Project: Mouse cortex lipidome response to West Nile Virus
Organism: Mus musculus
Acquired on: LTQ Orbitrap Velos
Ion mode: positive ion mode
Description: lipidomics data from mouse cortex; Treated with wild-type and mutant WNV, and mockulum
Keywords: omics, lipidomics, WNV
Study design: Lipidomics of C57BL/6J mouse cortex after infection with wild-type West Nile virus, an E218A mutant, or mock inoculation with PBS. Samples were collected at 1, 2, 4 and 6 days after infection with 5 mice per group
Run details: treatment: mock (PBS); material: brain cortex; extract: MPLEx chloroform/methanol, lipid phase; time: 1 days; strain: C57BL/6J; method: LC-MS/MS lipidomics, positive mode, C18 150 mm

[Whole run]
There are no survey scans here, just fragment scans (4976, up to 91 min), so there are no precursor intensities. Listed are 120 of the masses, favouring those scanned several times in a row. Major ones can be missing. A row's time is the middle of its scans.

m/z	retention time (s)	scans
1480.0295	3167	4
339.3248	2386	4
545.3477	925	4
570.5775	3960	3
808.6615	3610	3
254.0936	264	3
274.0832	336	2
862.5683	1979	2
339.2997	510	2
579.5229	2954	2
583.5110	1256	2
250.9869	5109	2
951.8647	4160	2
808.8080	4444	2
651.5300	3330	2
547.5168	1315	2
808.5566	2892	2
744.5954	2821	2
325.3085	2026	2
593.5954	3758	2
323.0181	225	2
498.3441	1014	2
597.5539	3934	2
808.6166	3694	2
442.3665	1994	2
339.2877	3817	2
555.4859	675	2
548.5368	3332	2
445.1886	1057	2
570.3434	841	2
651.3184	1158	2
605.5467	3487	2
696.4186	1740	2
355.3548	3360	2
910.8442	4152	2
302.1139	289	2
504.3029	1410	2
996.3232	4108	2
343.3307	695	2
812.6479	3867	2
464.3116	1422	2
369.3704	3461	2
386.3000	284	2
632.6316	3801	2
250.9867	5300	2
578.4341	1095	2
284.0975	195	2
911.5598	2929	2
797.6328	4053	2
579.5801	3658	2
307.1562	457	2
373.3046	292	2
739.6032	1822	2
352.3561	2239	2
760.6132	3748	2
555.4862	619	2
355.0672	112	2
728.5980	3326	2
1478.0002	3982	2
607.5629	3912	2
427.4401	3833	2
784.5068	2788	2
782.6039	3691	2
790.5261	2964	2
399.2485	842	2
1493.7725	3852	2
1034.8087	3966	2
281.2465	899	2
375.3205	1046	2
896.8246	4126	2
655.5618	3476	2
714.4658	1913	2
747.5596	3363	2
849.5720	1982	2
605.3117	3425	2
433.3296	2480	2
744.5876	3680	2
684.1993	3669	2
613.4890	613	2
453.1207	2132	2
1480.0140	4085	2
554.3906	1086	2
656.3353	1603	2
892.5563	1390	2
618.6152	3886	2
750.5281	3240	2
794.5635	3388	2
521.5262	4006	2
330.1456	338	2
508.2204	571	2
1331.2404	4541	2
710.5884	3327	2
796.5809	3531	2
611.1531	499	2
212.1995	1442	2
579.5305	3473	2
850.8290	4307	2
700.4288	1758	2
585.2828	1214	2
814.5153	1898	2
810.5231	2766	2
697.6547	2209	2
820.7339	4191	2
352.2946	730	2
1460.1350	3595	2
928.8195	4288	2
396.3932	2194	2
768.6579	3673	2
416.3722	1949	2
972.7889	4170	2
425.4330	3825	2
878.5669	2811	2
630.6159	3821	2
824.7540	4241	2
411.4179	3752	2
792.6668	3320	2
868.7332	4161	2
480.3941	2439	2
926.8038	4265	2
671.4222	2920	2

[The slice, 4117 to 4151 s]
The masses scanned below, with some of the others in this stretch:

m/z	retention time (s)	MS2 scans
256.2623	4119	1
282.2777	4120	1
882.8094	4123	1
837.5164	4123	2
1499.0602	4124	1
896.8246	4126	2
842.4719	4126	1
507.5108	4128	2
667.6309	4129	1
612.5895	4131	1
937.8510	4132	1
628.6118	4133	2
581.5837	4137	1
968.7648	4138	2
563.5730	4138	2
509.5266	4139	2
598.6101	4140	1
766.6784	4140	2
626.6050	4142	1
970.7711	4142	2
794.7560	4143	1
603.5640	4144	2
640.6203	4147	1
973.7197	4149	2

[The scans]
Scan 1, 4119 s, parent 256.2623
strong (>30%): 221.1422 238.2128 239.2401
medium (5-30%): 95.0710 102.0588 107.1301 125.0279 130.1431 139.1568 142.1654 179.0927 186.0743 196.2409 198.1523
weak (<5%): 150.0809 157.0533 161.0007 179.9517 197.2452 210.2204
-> Tentative composition C16H34NO+.

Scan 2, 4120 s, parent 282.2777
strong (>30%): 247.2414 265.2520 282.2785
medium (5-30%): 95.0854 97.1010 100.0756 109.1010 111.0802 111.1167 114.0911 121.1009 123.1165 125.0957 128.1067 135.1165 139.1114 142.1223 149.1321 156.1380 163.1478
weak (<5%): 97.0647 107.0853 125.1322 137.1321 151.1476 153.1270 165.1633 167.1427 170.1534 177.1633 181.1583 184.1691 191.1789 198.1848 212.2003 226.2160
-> Tentatively the lipid FA 18:1 amide (C18H35NO, [M+H]+). Estimated probability 0.50.
Peak assignments:
- m/z 95.0854 C7H11+
- m/z 97.0647 C6H9O+
- m/z 97.1010 C7H13+
- m/z 100.0756 C5H10NO+
- m/z 107.0853 C8H11+
- m/z 109.1010 C8H13+
- m/z 111.0802 C7H11O+
- m/z 111.1167 C8H15+
- m/z 114.0911 C6H12NO+
- m/z 121.1009 C9H13+
- m/z 123.1165 C9H15+
- m/z 125.0957 C8H13O+
- m/z 125.1322 C9H17+
- m/z 128.1067 C7H14NO+
- m/z 135.1165 C10H15+
- m/z 137.1321 C10H17+
- m/z 139.1114 C9H15O+
- m/z 142.1223 C8H16NO+
- m/z 149.1321 C11H17+
- m/z 151.1476 C11H19+
- m/z 153.1270 C10H17O+
- m/z 156.1380 C9H18NO+
- m/z 165.1633 C12H21+
- m/z 167.1427 C11H19O+
- m/z 170.1534 C10H20NO+
- m/z 181.1583 C12H21O+
- m/z 184.1691 C11H22NO+
- m/z 198.1848 C12H24NO+
- m/z 212.2003 C13H26NO+
- m/z 226.2160 C14H28NO+
- m/z 247.2414 C18H31+
- m/z 265.2520 C18H33O+
- m/z 282.2785 C18H36NO+ (precursor)

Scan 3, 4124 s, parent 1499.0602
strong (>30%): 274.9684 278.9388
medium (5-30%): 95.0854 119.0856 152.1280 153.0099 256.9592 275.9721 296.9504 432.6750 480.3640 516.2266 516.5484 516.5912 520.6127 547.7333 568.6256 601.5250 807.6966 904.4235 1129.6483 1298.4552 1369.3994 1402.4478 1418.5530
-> Tentative composition C83H154NO17P2+. Estimated probability 0.58.
Peak assignments:
- m/z 95.0854 C7H11+
- m/z 119.0856 C9H11+
- m/z 516.5484 C36H70N+

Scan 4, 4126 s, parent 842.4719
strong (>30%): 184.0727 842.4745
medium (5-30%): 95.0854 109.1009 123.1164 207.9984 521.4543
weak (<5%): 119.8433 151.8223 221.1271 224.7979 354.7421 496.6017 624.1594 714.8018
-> Small ions: 123.1164 C9H15+, 109.1009 C8H13+, 95.0854 C7H11+. Formula: undetermined. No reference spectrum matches.

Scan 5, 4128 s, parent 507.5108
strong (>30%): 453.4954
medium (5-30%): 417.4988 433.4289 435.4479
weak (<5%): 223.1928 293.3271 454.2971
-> Tentative composition C34H67O2+. A better scan would help confirm this. Some main peaks are unassigned, so the spectrum may be mixed.

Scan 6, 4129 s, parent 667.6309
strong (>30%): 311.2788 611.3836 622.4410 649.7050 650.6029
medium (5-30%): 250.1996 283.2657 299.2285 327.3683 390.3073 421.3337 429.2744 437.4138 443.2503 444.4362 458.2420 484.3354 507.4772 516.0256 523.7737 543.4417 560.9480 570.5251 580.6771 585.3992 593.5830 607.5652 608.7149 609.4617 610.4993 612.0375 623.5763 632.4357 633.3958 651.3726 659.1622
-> Tentative composition C41H83N2O4+. A better scan would help confirm this.

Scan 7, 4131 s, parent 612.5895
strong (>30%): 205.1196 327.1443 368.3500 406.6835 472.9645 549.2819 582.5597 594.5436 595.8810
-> Ion formula C38H78NO4+; adduct and structure open.

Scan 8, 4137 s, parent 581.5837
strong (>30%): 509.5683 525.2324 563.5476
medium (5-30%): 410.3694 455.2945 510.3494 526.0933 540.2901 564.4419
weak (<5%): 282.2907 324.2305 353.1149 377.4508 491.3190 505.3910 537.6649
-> Tentative composition C38H77O3+. A better scan would help confirm this.

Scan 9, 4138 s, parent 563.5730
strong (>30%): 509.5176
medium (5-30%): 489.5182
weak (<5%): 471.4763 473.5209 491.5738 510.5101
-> Tentative composition C38H75O2+. Another ion of the same compound would help confirm this. Some main peaks are unassigned, so the spectrum may be mixed.

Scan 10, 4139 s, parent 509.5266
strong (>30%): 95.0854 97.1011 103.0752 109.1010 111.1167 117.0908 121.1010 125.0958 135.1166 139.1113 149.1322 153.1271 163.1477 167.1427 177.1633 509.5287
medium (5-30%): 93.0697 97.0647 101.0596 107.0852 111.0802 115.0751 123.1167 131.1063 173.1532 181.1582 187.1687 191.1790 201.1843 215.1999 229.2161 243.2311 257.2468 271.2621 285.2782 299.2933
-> Tentatively Methyl Tritriacontanoate, CCCCCCCCCCCCCCCCCCCCCCCCCCCCCCCCC(=O)OC or a related isomer (C34H68O2, [M+H]+). Estimated probability 0.51. Likely class: Fatty Acyls.
Peak assignments:
- m/z 93.0697 C7H9+
- m/z 95.0854 C7H11+
- m/z 97.0647 C6H9O+
- m/z 97.1011 C7H13+
- m/z 101.0596 C5H9O2+
- m/z 103.0752 C5H11O2+
- m/z 107.0852 C8H11+
- m/z 109.1010 C8H13+
- m/z 111.0802 C7H11O+
- m/z 111.1167 C8H15+
- m/z 115.0751 C6H11O2+
- m/z 117.0908 C6H13O2+
- m/z 121.1010 C9H13+
- m/z 123.1167 C9H15+
- m/z 125.0958 C8H13O+
- m/z 131.1063 C7H15O2+
- m/z 135.1166 C10H15+
- m/z 139.1113 C9H15O+
- m/z 149.1322 C11H17+
- m/z 153.1271 C10H17O+
- m/z 163.1477 C12H19+
- m/z 167.1427 C11H19O+
- m/z 173.1532 C10H21O2+
- m/z 177.1633 C13H21+
- m/z 181.1582 C12H21O+
- m/z 187.1687 C11H23O2+
- m/z 191.1790 C14H23+
- m/z 201.1843 C12H25O2+
- m/z 215.1999 C13H27O2+
- m/z 229.2161 C14H29O2+
- m/z 243.2311 C15H31O2+
- m/z 257.2468 C16H33O2+
- m/z 271.2621 C17H35O2+
- m/z 285.2782 C18H37O2+
- m/z 299.2933 C19H39O2+
- m/z 509.5287 C34H69O2+ (precursor)
Structure candidates for C34H68O2 [M+H]+, most likely first:
- Methyl Tritriacontanoate, CCCCCCCCCCCCCCCCCCCCCCCCCCCCCCCCC(=O)OC, p=0.14
- decyl tetracosanoate, CCCCCCCCCCCCCCCCCCCCCCCC(=O)OCCCCCCCCCC, p=0.08
- octyl hexacosanoate, CCCCCCCCCCCCCCCCCCCCCCCCCC(=O)OCCCCCCCC, p=0.06
- not listed, p=0.72

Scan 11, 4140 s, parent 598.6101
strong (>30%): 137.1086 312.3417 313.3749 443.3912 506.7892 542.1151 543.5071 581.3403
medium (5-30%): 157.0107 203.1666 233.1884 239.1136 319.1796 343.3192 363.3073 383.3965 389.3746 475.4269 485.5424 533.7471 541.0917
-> Tentative composition C38H80NO3+. Another ion of the same compound would help confirm this.

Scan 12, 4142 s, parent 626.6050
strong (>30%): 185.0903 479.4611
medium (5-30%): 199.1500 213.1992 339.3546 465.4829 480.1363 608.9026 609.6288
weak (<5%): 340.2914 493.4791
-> Tentative composition C39H80NO4+. A better scan would help confirm this. Some main peaks are unassigned, so the spectrum may be mixed.

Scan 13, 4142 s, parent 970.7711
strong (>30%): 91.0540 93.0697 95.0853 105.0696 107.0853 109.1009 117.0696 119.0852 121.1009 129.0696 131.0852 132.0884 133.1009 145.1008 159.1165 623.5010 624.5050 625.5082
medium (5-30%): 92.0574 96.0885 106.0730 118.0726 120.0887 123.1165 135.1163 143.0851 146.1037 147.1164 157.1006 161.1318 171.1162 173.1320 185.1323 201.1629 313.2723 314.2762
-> Tentative composition C63H102NO6+. What was isolated is the M+2 isotope of that ion. Estimated probability 0.61.

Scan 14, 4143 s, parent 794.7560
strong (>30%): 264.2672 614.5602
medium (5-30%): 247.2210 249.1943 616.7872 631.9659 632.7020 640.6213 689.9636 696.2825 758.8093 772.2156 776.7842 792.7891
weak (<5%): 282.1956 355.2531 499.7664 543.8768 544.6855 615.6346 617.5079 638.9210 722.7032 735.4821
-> Tentative composition C50H100NO5+.

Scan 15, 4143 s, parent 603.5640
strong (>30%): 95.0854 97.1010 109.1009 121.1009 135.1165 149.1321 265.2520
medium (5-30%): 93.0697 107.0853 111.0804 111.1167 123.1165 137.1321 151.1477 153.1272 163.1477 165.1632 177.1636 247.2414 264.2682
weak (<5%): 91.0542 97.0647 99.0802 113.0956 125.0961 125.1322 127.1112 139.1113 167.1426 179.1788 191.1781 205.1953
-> Ranked ion formulas (unconfirmed): C35H75N2O5+, score 0.63. Assuming C35H75N2O5+: assigned ions: 265.2520 C18H33O+, 264.2682 C18H34N+, 247.2414 C18H31+, 177.1636 C13H21+, 165.1632 C12H21+, 163.1477 C12H19+, 153.1272 C10H17O+, 151.1477 C11H19+, 149.1321 C11H17+, 139.1113 C9H15O+, 137.1321 C10H17+, 135.1165 C10H15+, 125.1322 C9H17+, 123.1165 C9H15+, 121.1009 C9H13+, 111.1167 C8H15+, 111.0804 C7H11O+, 109.1009 C8H13+, 107.0853 C8H11+, 97.1010 C7H13+, 97.0647 C6H9O+, 95.0854 C7H11+, 93.0697 C7H9+. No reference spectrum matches.

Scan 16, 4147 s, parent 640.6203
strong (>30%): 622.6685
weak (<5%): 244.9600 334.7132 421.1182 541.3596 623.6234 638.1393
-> Tentative composition C40H82NO4+. A better scan would help confirm this. Some main peaks are unassigned, so the spectrum may be mixed.

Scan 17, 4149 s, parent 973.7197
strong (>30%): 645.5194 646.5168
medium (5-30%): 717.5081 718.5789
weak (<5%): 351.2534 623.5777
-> Tentative composition C63H98NaO6+.
Peak assignments:
- m/z 623.5777 C43H75O2+
- m/z 645.5194 C42H70NaO3+
- m/z 646.5168 C40H70O6+•

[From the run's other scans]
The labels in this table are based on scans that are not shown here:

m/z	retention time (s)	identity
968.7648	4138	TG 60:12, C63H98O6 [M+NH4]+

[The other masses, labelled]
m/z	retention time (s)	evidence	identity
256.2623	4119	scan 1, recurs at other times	tentatively C16H34NO+ (perhaps background, or a peak's tail)
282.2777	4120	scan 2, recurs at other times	tentatively FA 18:1 amide, C18H35NO [M+H]+, usually a lab contaminant (perhaps background, or a peak's tail)
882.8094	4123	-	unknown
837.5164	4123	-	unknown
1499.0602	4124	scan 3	tentatively C83H154NO17P2+
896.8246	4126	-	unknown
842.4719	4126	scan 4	unknown
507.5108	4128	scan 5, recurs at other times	tentatively C34H67O2+ (the spectrum may be mixed) (perhaps background, or a peak's tail)
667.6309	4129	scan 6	tentatively C41H83N2O4+
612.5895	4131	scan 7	probably C38H78NO4+
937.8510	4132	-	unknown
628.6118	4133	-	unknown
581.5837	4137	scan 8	tentatively C38H77O3+
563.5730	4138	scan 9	tentatively C38H75O2+ (the spectrum may be mixed)
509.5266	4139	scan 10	tentatively Methyl Tritriacontanoate or an isomer, C34H68O2 [M+H]+
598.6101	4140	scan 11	tentatively C38H80NO3+
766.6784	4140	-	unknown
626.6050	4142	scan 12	tentatively C39H80NO4+ (the spectrum may be mixed)
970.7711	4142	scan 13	perhaps an isotope peak of C63H102NO6+
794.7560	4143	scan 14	tentatively C50H100NO5+
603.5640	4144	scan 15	unknown
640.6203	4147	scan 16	tentatively C40H82NO4+ (the spectrum may be mixed)
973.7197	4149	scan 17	tentatively C63H98NaO6+